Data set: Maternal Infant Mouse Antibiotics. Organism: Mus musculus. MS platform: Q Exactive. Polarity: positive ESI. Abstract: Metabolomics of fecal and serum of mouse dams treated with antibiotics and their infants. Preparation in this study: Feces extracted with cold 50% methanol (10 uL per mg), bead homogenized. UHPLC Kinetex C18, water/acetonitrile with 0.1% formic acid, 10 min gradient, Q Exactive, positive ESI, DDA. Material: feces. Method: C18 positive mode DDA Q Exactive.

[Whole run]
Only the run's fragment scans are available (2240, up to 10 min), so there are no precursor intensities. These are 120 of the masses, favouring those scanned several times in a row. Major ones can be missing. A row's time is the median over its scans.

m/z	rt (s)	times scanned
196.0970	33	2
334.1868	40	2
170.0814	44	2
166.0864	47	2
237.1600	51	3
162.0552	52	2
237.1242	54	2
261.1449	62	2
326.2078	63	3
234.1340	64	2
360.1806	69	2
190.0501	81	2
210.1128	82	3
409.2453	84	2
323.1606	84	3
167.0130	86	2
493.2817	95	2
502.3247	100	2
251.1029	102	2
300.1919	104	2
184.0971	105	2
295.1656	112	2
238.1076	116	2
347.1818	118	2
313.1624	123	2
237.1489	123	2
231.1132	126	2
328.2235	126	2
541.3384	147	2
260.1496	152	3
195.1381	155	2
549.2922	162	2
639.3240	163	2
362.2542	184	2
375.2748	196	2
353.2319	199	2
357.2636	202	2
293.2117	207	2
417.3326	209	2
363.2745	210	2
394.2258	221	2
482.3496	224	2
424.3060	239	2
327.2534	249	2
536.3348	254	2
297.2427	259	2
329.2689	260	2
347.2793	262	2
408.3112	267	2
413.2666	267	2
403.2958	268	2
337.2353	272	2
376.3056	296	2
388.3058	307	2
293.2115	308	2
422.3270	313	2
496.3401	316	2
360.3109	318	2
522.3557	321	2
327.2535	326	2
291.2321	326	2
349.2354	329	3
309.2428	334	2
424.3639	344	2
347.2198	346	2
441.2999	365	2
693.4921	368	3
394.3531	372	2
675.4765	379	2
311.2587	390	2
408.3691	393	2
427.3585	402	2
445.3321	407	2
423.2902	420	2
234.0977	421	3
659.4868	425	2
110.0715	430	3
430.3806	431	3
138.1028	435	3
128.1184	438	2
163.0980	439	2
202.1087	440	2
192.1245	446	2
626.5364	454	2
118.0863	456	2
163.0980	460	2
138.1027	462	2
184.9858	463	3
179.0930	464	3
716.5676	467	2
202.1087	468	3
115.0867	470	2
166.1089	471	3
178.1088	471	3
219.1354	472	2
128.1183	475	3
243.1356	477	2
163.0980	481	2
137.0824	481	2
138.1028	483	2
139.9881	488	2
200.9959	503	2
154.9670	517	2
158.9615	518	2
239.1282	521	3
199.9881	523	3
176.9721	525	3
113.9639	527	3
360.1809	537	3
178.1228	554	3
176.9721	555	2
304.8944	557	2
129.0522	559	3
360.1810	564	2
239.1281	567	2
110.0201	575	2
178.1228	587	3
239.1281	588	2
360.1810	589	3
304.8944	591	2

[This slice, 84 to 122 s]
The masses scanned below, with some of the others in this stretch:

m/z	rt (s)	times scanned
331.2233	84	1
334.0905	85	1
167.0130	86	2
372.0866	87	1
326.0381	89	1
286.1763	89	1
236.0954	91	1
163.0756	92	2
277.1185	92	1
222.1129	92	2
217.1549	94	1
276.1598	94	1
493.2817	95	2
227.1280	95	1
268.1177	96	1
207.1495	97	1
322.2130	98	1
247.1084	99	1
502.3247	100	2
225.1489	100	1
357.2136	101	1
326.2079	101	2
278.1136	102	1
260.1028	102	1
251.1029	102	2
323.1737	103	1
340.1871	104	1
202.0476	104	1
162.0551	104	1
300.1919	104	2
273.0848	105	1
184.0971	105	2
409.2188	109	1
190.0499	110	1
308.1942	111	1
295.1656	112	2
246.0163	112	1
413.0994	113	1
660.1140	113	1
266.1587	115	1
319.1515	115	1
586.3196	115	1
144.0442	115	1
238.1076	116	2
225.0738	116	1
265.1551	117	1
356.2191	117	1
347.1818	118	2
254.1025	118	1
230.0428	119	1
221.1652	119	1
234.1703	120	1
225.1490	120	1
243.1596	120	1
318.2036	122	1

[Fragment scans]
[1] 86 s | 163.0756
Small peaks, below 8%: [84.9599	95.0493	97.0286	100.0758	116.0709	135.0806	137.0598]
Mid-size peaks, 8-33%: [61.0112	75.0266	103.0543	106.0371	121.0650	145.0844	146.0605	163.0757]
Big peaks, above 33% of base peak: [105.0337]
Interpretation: Composition C10H11O2+; not identified further. Possibly formed in the source. (p = 1.00).
Peak assignments:
- 97.0286 = C5H5O2+ loss of C5H6
- 103.0543 = C8H7+ loss of C2H4O2
- 105.0337 = C7H5O+ loss of C3H6O
- 121.0650 = C8H9O+ loss of C2H2O
- 135.0806 = C9H11O+ loss of CO
- 163.0757 = C10H11O2+ precursor

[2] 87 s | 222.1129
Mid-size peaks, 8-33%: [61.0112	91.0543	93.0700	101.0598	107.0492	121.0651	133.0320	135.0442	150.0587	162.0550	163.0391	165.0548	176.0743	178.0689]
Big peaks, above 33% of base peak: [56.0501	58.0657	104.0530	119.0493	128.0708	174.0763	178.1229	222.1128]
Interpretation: Ion formula probably C12H16NO3+. (p = 0.59).
Peak assignments:
- 56.0501 = C3H6N+ loss of C9H10O3
- 58.0657 = C3H8N+ loss of C9H8O3
- 91.0543 = C7H7+ loss of C5H9NO3
- 93.0700 = C7H9+ loss of C5H7NO3
- 101.0598 = C5H9O2+ loss of C7H7NO
- 107.0492 = C7H7O+ loss of C5H9NO2
- 119.0493 = C8H7O+ loss of C4H9NO2
- 121.0651 = C8H9O+ loss of C4H7NO2
- 128.0708 = C6H10NO2+ loss of C6H6O
- 135.0442 = C8H7O2+ loss of C4H9NO
- 162.0550 = C9H8NO2+ loss of C3H8O
- 163.0391 = C9H7O3+ loss of C3H9N
- 165.0548 = C9H9O3+ loss of C3H7N
- 178.1229 = C11H16NO+ loss of CO2
- 222.1128 = C12H16NO3+ precursor

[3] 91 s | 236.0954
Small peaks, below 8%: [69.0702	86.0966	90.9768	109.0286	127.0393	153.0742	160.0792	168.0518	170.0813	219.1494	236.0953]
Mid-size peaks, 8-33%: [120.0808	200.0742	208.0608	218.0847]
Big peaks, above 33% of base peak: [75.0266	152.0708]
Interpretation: C9H18NO4S+; most likely C9H17NO4S as [M+H]+. No structure assigned. (p = 0.96).
Structure candidates for C9H17NO4S [M+H]+, most likely first:
- CSCCNC(=O)CC(C)(O)CC(=O)O (in silico), p=12%
- something else, p=88%
Peak assignments:
- 69.0702 = C5H9+ loss of C4H9NO4S
- 75.0266 = C3H7S+ loss of C6H11NO4
- 86.0966 = C5H12N+ loss of C4H6O4S
- 109.0286 = C6H5O2+
- 120.0808 = C8H10N+
- 127.0393 = C6H7O3+
- 152.0708 = C8H10NO2+
- 160.0792 = C7H14NOS+ loss of C2H4O3
- 170.0813 = C8H12NO3+
- 200.0742 = C9H14NO2S+ loss of 2 H2O
- 218.0847 = C9H16NO3S+ loss of H2O
- 236.0953 = C9H18NO4S+ precursor

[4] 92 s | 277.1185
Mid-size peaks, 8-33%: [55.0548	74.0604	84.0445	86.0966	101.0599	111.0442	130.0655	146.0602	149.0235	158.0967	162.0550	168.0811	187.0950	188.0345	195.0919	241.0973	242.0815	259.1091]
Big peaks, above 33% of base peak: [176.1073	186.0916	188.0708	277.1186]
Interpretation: C14H17N2O4+; most likely C14H16N2O4 as [M+H]+. No structure assigned. (p = 0.89).
Peak assignments:
- 55.0548 = C4H7+
- 74.0604 = C3H8NO+
- 84.0445 = C4H6NO+ loss of C10H11NO3
- 86.0966 = C5H12N+ loss of C9H5NO4
- 101.0599 = C5H9O2+ loss of C9H8N2O2
- 111.0442 = C6H7O2+ loss of C8H10N2O2
- 130.0655 = C9H8N+ loss of C5H9NO4
- 146.0602 = C9H8NO+ loss of C5H9NO3
- 149.0235 = C8H5O3+ loss of C6H12N2O
- 158.0967 = C11H12N+ loss of C3H5NO4
- 162.0550 = C9H8NO2+ loss of C5H9NO2
- 168.0811 = C12H10N+ loss of C2H7NO4
- 176.1073 = C11H14NO+ loss of C3H3NO3
- 186.0916 = C12H12NO+ loss of C2H5NO3
- 188.0345 = C10H6NO3+ loss of C4H11NO
- 188.0708 = C11H10NO2+ loss of C3H7NO2
- 195.0919 = C13H11N2+
- 241.0973 = C14H13N2O2+ loss of 2 H2O
- 242.0815 = C14H12NO3+ loss of H2O + NH3
- 277.1186 = C14H17N2O4+ precursor

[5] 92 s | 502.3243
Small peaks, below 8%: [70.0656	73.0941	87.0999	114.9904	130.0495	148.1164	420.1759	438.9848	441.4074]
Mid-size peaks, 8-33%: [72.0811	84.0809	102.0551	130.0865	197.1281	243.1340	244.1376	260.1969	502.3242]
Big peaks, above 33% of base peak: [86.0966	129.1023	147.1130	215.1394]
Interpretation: C23H44N5O7+; most likely C23H43N5O7 as [M+H]+. No structure assigned. (p = 0.98). Class: Polypeptides.
Peak assignments:
- 70.0656 = C4H8N+
- 72.0811 = C4H10N+
- 84.0809 = C5H10N+
- 86.0966 = C5H12N+
- 102.0551 = C4H8NO2+
- 129.1023 = C6H13N2O+
- 130.0495 = C5H8NO3+
- 130.0865 = C6H12NO2+
- 147.1130 = C6H15N2O2+
- 197.1281 = C10H17N2O2+
- 215.1394 = C10H19N2O3+
- 243.1340 = C11H19N2O4+
- 260.1969 = C12H26N3O3+
- 502.3242 = C23H44N5O7+ precursor

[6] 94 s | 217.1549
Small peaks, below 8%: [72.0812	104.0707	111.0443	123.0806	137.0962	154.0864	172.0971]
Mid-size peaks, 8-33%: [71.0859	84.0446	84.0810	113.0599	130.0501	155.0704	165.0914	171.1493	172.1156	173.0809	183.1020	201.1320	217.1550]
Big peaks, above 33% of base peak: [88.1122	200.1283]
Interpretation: C10H21N2O3+; most likely C10H20N2O3 as [M+H]+. No structure assigned. (p = 0.97).
Structure candidates for C10H20N2O3 [M+H]+, most likely first:
- 2-amino-5-oxo-5-(pentylamino)pentanoic acid, CCCCCNC(=O)CCC(N)C(=O)O, p=25%
- CC(C)CCNC(=O)CCC(N)C(=O)O (in silico), p=8%
- 2-amino-5-(2-methylbutylamino)-5-oxopentanoic acid, CCC(C)CNC(=O)CCC(N)C(=O)O (in silico), p=4%
- something else, p=63%
Peak assignments:
- 71.0859 = C5H11+ loss of C5H10N2O3
- 72.0812 = C4H10N+ loss of C6H11NO3
- 84.0446 = C4H6NO+ loss of C6H15NO2
- 84.0810 = C5H10N+ loss of C5H11NO3
- 88.1122 = C5H14N+ loss of C5H7NO3
- 104.0707 = C4H10NO2+ loss of C6H11NO
- 111.0443 = C6H7O2+
- 113.0599 = C6H9O2+ loss of C4H12N2O
- 123.0806 = C8H11O+
- 130.0501 = C5H8NO3+ loss of C5H13N
- 137.0962 = C9H13O+
- 154.0864 = C8H12NO2+
- 171.1493 = C9H19N2O+ loss of CH2O2
- 172.0971 = C8H14NO3+ loss of C2H7N
- 200.1283 = C10H18NO3+ loss of NH3
- 217.1550 = C10H21N2O3+ precursor

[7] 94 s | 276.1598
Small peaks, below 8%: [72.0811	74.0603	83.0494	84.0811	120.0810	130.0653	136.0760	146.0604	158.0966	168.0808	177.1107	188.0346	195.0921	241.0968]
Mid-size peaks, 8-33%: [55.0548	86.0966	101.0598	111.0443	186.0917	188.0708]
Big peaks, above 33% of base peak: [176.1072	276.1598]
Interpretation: Composition C16H22NO3+; not identified further. (p = 0.97).
Peak assignments:
- 55.0548 = C4H7+
- 72.0811 = C4H10N+
- 74.0603 = C3H8NO+
- 83.0494 = C5H7O+ loss of C11H15NO2
- 84.0811 = C5H10N+ loss of C11H12O3
- 86.0966 = C5H12N+ loss of C11H10O3
- 101.0598 = C5H9O2+ loss of C11H13NO
- 111.0443 = C6H7O2+ loss of C10H15NO
- 120.0810 = C8H10N+ loss of C8H12O3
- 130.0653 = C9H8N+ loss of C7H14O3
- 136.0760 = C8H10NO+ loss of C8H12O2
- 146.0604 = C9H8NO+ loss of C7H14O2
- 158.0966 = C11H12N+ loss of C5H10O3
- 176.1072 = C11H14NO+ loss of C5H8O2
- 186.0917 = C12H12NO+ loss of C4H10O2
- 188.0708 = C11H10NO2+ loss of C5H12O
- 276.1598 = C16H22NO3+ precursor

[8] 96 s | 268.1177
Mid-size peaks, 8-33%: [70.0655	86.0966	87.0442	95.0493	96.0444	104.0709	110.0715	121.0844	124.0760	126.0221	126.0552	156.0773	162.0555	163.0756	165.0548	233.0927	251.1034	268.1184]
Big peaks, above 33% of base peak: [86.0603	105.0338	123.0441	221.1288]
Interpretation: Ion formula probably C13H18NO5+. This scan alone may not settle the call. (p = 0.59).
Structure candidates for C13H17NO5 [M+H]+, most likely first:
- O=C(O)CCCNC(=O)CCc1ccc(O)c(O)c1 (in silico), p=12%
- something else, p=88%
Peak assignments:
- 70.0655 = C4H8N+ loss of C9H10O5
- 86.0603 = C4H8NO+ loss of C9H10O4
- 86.0966 = C5H12N+ loss of C8H6O5
- 87.0442 = C4H7O2+ loss of C9H11NO3
- 95.0493 = C6H7O+ loss of C7H11NO4
- 96.0444 = C5H6NO+ loss of C8H12O4
- 104.0709 = C4H10NO2+ loss of C9H8O3
- 105.0338 = C7H5O+ loss of C6H13NO4
- 123.0441 = C7H7O2+ loss of C6H11NO3
- 124.0760 = C7H10NO+ loss of C6H8O4
- 126.0552 = C6H8NO2+ loss of C7H10O3
- 162.0555 = C9H8NO2+ loss of C4H10O3
- 163.0756 = C10H11O2+ loss of C3H7NO3
- 165.0548 = C9H9O3+ loss of C4H9NO2
- 268.1184 = C13H18NO5+ precursor

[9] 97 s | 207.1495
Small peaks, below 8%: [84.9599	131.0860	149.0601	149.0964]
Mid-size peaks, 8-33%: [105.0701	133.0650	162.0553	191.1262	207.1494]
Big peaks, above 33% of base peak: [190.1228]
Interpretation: Composition C12H19N2O+; not identified further. (p = 0.99).
Peak assignments:
- 105.0701 = C8H9+ loss of C4H10N2O
- 131.0860 = C10H11+ loss of C2H8N2O
- 133.0650 = C9H9O+ loss of C3H10N2
- 190.1228 = C12H16NO+ loss of NH3
- 207.1494 = C12H19N2O+ precursor

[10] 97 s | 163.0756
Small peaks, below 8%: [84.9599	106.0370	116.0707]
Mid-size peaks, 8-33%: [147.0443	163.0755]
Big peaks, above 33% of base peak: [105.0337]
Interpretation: Composition C10H11O2+; not identified further. (p = 1.00).
Peak assignments:
- 105.0337 = C7H5O+ loss of C3H6O
- 147.0443 = C9H7O2+ loss of CH4
- 163.0755 = C10H11O2+ precursor

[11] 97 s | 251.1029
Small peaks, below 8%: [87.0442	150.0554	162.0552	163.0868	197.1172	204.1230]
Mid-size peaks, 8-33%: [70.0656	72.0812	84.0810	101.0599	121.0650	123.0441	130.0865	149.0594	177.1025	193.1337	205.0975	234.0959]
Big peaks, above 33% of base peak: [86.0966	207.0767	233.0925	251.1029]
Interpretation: Composition C12H15N2O4+; not identified further. (p = 0.96).
Peak assignments:
- 70.0656 = C4H8N+ loss of C8H7NO4
- 72.0812 = C4H10N+ loss of C8H5NO4
- 84.0810 = C5H10N+ loss of C7H5NO4
- 87.0442 = C4H7O2+ loss of C8H8N2O2
- 101.0599 = C5H9O2+ loss of C7H6N2O2
- 121.0650 = C8H9O+ loss of C4H6N2O3
- 123.0441 = C7H7O2+ loss of C5H8N2O2
- 130.0865 = C6H12NO2+ loss of C6H3NO2
- 149.0594 = C9H9O2+ loss of C3H6N2O2
- 150.0554 = C8H8NO2+ loss of C4H7NO2
- 162.0552 = C9H8NO2+ loss of C3H7NO2
- 163.0868 = C9H11N2O+ loss of C3H4O3
- 177.1025 = C10H13N2O+ loss of C2H2O3
- 205.0975 = C11H13N2O2+ loss of CH2O2
- 207.0767 = C10H11N2O3+ loss of C2H4O
- 233.0925 = C12H13N2O3+ loss of H2O
- 251.1029 = C12H15N2O4+ precursor

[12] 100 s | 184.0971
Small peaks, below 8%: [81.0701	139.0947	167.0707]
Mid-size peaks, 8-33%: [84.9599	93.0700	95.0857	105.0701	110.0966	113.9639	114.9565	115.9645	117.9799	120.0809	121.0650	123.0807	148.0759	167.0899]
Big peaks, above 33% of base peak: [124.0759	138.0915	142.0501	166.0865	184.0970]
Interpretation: C9H14NO3+; most likely C9H13NO3 as [M+H]+. No structure assigned. This scan alone may not settle the call. (p = 0.90).
Peak assignments:
- 81.0701 = C6H9+ loss of C3H5NO3
- 93.0700 = C7H9+ loss of C2H5NO3
- 95.0857 = C7H11+ loss of C2H3NO3
- 105.0701 = C8H9+ loss of CH5NO3
- 110.0966 = C7H12N+ loss of C2H2O3
- 120.0809 = C8H10N+ loss of CH2O2 + H2O
- 121.0650 = C8H9O+ loss of CH5NO2
- 123.0807 = C8H11O+ loss of CH3NO2
- 124.0759 = C7H10NO+ loss of C2H4O2
- 138.0915 = C8H12NO+ loss of CH2O2
- 142.0501 = C6H8NO3+ loss of C3H6
- 148.0759 = C9H10NO+ loss of 2 H2O
- 166.0865 = C9H12NO2+ loss of H2O
- 167.0707 = C9H11O3+ loss of NH3
- 184.0970 = C9H14NO3+ precursor

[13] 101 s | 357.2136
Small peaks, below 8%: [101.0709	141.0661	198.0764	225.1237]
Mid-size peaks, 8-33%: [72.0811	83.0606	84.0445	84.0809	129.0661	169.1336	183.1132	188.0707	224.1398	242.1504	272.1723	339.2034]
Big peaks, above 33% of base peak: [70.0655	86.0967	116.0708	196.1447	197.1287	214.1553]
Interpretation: C16H29N4O5+; most likely C16H28N4O5 as [M+H]+. No structure assigned. (p = 0.95).
Structure candidates for C16H28N4O5 [M+H]+, most likely first:
- Gln-Leu-Pro, CC(C)CC(NC(=O)C(N)CCC(N)=O)C(=O)N1CCCC1C(=O)O, p=46%
- Gln-Ile-Pro, CCC(C)C(NC(=O)C(N)CCC(N)=O)C(=O)N1CCCC1C(=O)O, p=12%
- something else, p=42%
Peak assignments:
- 70.0655 = C4H8N+
- 72.0811 = C4H10N+
- 83.0606 = C4H7N2+
- 84.0445 = C4H6NO+
- 84.0809 = C5H10N+
- 86.0967 = C5H12N+
- 101.0709 = C4H9N2O+
- 116.0708 = C5H10NO2+
- 129.0661 = C5H9N2O2+
- 141.0661 = C6H9N2O2+
- 169.1336 = C9H17N2O+ loss of C7H12N2O4
- 183.1132 = C9H15N2O2+ loss of C7H14N2O3
- 188.0707 = C11H10NO2+
- 196.1447 = C10H18N3O+ loss of C6H11NO4
- 197.1287 = C10H17N2O2+ loss of C6H12N2O3
- 198.0764 = C9H12NO4+ loss of C7H17N3O
- 214.1553 = C10H20N3O2+ loss of C6H9NO3
- 224.1398 = C11H18N3O2+ loss of C5H11NO3
- 225.1237 = C11H17N2O3+ loss of C5H12N2O2
- 242.1504 = C11H20N3O3+ loss of C5H9NO2
- 339.2034 = C16H27N4O4+ loss of H2O

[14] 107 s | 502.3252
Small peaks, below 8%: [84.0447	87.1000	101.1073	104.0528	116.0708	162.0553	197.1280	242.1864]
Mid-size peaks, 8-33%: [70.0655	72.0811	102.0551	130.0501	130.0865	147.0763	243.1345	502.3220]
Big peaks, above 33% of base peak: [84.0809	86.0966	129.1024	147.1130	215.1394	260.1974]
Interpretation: C23H44N5O7+; most likely C23H43N5O7 as [M+H]+. No structure assigned. (p = 0.97).
Peak assignments:
- 70.0655 = C4H8N+
- 72.0811 = C4H10N+
- 84.0447 = C4H6NO+
- 84.0809 = C5H10N+
- 86.0966 = C5H12N+
- 101.1073 = C5H13N2+
- 102.0551 = C4H8NO2+
- 116.0708 = C5H10NO2+
- 129.1024 = C6H13N2O+
- 130.0501 = C5H8NO3+
- 130.0865 = C6H12NO2+
- 147.0763 = C5H11N2O3+
- 147.1130 = C6H15N2O2+
- 162.0553 = C9H8NO2+
- 197.1280 = C10H17N2O2+
- 215.1394 = C10H19N2O3+
- 242.1864 = C12H24N3O2+
- 243.1345 = C11H19N2O4+
- 260.1974 = C12H26N3O3+
- 502.3220 = C23H44N5O7+ precursor

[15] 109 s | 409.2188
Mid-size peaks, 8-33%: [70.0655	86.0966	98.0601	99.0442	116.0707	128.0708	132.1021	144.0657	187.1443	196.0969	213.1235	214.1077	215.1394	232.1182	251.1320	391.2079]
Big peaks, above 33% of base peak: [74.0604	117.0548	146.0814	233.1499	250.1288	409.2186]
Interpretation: Ion formula probably C17H33N2O9+. (p = 0.50).
Peak assignments:
- 70.0655 = C4H8N+
- 74.0604 = C3H8NO+
- 86.0966 = C5H12N+
- 98.0601 = C5H8NO+
- 99.0442 = C5H7O2+
- 116.0707 = C5H10NO2+
- 117.0548 = C5H9O3+
- 128.0708 = C6H10NO2+
- 132.1021 = C6H14NO2+
- 144.0657 = C6H10NO3+
- 146.0814 = C6H12NO3+
- 187.1443 = C9H19N2O2+
- 196.0969 = C10H14NO3+
- 213.1235 = C10H17N2O3+ loss of C7H16O6
- 214.1077 = C10H16NO4+ loss of C7H17NO5
- 215.1394 = C10H19N2O3+ loss of C7H14O6
- 232.1182 = C10H18NO5+ loss of C7H15NO4
- 233.1499 = C10H21N2O4+ loss of C7H12O5
- 250.1288 = C10H20NO6+ loss of C7H13NO3
- 391.2079 = C17H31N2O8+ loss of H2O
- 409.2186 = C17H33N2O9+ precursor

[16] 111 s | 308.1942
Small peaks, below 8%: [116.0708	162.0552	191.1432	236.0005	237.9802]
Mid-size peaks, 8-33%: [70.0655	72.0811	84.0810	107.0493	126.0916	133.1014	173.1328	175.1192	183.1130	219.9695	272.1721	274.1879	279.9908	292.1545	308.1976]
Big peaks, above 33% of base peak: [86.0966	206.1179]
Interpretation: Mass differences fit 2 H2O to 272.1721. By mass alone: 126.0916 C7H12NO+, 116.0708 C5H10NO2+, 107.0493 C7H7O+, 86.0966 C5H12N+, 84.0810 C5H10N+, 72.0811 C4H10N+, 70.0655 C4H8N+. Often a marker: 86.0966 (leucine or isoleucine immonium), 70.0655 (proline immonium); isomers are possible.

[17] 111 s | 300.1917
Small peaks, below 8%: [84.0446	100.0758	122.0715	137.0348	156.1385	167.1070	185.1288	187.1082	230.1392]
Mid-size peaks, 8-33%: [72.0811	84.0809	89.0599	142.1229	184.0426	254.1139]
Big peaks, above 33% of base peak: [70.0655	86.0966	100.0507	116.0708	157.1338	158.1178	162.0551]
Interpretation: Ion formula probably C14H26N3O4+. Possibly formed in the source. (p = 0.60).
Peak assignments:
- 70.0655 = C4H8N+
- 72.0811 = C4H10N+
- 84.0446 = C4H6NO+
- 84.0809 = C5H10N+
- 86.0966 = C5H12N+
- 100.0507 = C3H6N3O+
- 100.0758 = C5H10NO+
- 116.0708 = C5H10NO2+ loss of C9H16N2O2
- 122.0715 = C6H8N3+ loss of C8H18O4
- 137.0348 = C6H5N2O2+
- 142.1229 = C8H16NO+ loss of C6H10N2O3
- 156.1385 = C9H18NO+ loss of C5H8N2O3
- 157.1338 = C8H17N2O+ loss of C6H9NO3
- 158.1178 = C8H16NO2+ loss of C6H10N2O2
- 162.0551 = C9H8NO2+
- 167.1070 = C10H15O2+ loss of C4H11N3O2
- 185.1288 = C9H17N2O2+ loss of C5H9NO2
- 187.1082 = C8H15N2O3+ loss of C6H11NO
- 230.1392 = C11H20NO4+ loss of C3H6N2

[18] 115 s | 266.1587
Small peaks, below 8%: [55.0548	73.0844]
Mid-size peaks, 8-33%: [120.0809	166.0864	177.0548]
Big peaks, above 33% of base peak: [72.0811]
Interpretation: [M+H]+ of C14H20N2O3; a weak lead is Feruloylputrescine, COc1cc(C=CC(=O)NCCCCN)ccc1O or something close to it. What was isolated is the M+1 isotope of that ion. (p = 0.53)

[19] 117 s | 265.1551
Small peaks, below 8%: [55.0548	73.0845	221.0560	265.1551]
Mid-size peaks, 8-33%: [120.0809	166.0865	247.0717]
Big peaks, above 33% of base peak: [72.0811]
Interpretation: [M+H]+ of Valylphenylalanine (C14H20N2O3); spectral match. O=C(O)C(Cc1ccccc1)NC(=O)C(N)C(C)C Stereochemistry is not determined.
Peak assignments:
- 55.0548 = C4H7+
- 72.0811 = C4H10N+ valine immonium
- 120.0809 = C8H10N+ phenylalanine immonium
- 166.0865 = C9H12NO2+ from *NC(Cc1ccccc1)C(=O)O
- 265.1551 = C14H21N2O3+ precursor

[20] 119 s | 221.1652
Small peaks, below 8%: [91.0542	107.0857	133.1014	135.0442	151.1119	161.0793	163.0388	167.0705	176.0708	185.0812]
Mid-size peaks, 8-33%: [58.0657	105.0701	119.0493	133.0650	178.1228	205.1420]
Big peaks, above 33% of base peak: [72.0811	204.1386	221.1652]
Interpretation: C13H21N2O+; most likely C13H20N2O as [M+H]+. No structure assigned. (p = 0.93).
Structure candidates for C13H20N2O [M+H]+, most likely first:
- N-(4-aminobutyl)-3-phenylpropanamide, NCCCCNC(=O)CCc1ccccc1 (in silico), p=17%
- CCN(CCN)CC1COc2ccccc21, p=5%
- something else, p=78%
Peak assignments:
- 58.0657 = C3H8N+ loss of C10H13NO
- 72.0811 = C4H10N+ loss of C9H11NO
- 91.0542 = C7H7+ loss of C6H14N2O
- 105.0701 = C8H9+ loss of C5H12N2O
- 119.0493 = C8H7O+ loss of C5H14N2
- 133.0650 = C9H9O+ loss of C4H12N2
- 151.1119 = C10H15O+ loss of C3H6N2
- 178.1228 = C11H16NO+ loss of C2H5N
- 204.1386 = C13H18NO+ loss of NH3
- 221.1652 = C13H21N2O+ precursor

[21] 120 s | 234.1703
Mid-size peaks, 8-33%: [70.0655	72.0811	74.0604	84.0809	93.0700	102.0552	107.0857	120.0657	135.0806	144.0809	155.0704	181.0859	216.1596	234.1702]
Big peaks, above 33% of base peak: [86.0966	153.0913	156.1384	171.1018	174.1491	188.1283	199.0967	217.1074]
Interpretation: Composition C11H24NO4+; not identified further. (p = 0.92).
Peak assignments:
- 70.0655 = C4H8N+ loss of C7H16O4
- 72.0811 = C4H10N+ loss of C7H14O4
- 74.0604 = C3H8NO+ loss of C8H16O3
- 84.0809 = C5H10N+ loss of C6H14O4
- 86.0966 = C5H12N+ loss of C6H12O4
- 93.0700 = C7H9+
- 102.0552 = C4H8NO2+ loss of C7H16O2
- 107.0857 = C8H11+
- 120.0657 = C4H10NO3+ loss of C7H14O
- 135.0806 = C9H11O+
- 153.0913 = C9H13O2+
- 156.1384 = C9H18NO+ loss of C2H6O3
- 171.1018 = C9H15O3+
- 174.1491 = C9H20NO2+ loss of C2H4O2
- 188.1283 = C9H18NO3+ loss of C2H6O
- 216.1596 = C11H22NO3+ loss of H2O
- 234.1702 = C11H24NO4+ precursor

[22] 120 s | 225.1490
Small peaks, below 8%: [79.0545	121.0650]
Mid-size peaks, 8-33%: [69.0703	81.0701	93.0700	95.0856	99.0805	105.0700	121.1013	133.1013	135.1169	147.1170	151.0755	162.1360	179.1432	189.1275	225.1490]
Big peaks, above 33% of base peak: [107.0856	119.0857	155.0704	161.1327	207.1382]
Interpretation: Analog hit: Lychnopholic acid | C=C1CCC=C(C(=O)O)CC(O)C2C1CC2(C)C | [M+H]+ | delta -26.0157 | -C2H2. (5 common, 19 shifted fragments) So [M+H]+ of C13H20O3. Treat the relationship as a lead only.
Peak assignments:
- 93.0700 = C7H9+ loss of C6H12O3
- 95.0856 = C7H11+ loss of C6H10O3
- 105.0700 = C8H9+ loss of C5H12O3
- 107.0856 = C8H11+ loss of C5H10O3
- 119.0857 = C9H11+ loss of C4H10O3
- 147.1170 = C11H15+ loss of C2H6O3
- 151.0755 = C9H11O2+ loss of C4H10O
- 161.1327 = C12H17+ loss of CH2O2 + H2O
- 179.1432 = C12H19O+ loss of CH2O2
- 189.1275 = C13H17O+ loss of 2 H2O
- 207.1382 = C13H19O2+ loss of H2O
- 225.1490 = C13H21O3+ precursor

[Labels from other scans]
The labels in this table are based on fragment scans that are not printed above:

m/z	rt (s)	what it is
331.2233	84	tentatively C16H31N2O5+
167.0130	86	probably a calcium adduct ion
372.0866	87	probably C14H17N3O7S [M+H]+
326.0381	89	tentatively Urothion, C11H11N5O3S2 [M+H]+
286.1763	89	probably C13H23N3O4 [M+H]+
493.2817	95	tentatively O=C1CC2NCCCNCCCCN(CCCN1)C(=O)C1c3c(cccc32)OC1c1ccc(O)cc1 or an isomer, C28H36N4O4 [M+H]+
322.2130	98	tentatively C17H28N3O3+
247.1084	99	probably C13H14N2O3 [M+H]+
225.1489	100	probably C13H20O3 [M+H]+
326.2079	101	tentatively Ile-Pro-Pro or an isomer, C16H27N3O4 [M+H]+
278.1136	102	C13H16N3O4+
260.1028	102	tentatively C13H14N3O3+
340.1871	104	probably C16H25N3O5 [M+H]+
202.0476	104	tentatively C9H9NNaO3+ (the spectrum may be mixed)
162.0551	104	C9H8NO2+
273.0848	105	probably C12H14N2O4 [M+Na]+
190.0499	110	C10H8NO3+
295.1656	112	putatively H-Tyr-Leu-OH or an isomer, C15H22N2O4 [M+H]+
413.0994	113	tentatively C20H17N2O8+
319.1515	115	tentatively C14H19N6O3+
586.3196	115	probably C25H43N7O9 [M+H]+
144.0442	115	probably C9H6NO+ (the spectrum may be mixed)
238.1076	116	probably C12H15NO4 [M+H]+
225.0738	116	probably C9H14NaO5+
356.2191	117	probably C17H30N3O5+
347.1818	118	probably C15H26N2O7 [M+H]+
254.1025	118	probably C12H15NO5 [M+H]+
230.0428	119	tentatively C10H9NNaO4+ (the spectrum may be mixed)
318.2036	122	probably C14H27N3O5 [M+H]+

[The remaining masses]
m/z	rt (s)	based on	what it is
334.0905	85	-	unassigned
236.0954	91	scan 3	probably C9H17NO4S [M+H]+
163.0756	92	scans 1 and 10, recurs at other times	C10H11O2+ (perhaps background, or a peak's tail)
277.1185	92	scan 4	probably C14H16N2O4 [M+H]+
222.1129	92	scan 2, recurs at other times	tentatively C12H16NO3+ (perhaps background, or a peak's tail)
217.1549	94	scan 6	probably C10H20N2O3 [M+H]+
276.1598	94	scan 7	C16H22NO3+
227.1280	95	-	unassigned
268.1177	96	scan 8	tentatively C13H18NO5+
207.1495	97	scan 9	C12H19N2O+
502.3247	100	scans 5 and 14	probably C23H43N5O7 [M+H]+
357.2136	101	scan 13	probably C16H28N4O5 [M+H]+
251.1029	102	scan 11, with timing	probably [M+H]+ of the molecule that gives 273.0848 (C12H14N2O4)
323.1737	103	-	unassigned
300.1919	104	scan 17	tentatively C14H26N3O4+
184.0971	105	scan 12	probably C9H13NO3 [M+H]+
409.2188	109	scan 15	tentatively C17H33N2O9+
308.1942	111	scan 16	unassigned
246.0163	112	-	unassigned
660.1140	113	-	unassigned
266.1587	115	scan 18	perhaps an isotope peak of C14H21N2O3+
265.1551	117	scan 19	putatively Valylphenylalanine, C14H20N2O3 [M+H]+
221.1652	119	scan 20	probably C13H20N2O [M+H]+
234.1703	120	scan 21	C11H24NO4+
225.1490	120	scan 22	probably C13H20O3 [M+H]+
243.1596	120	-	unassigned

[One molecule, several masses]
- At 105 s, 2 masses probably come from one molecule, C12H14N2O4: 273.0848 [M+Na]+ and 251.1029 [M+H]+.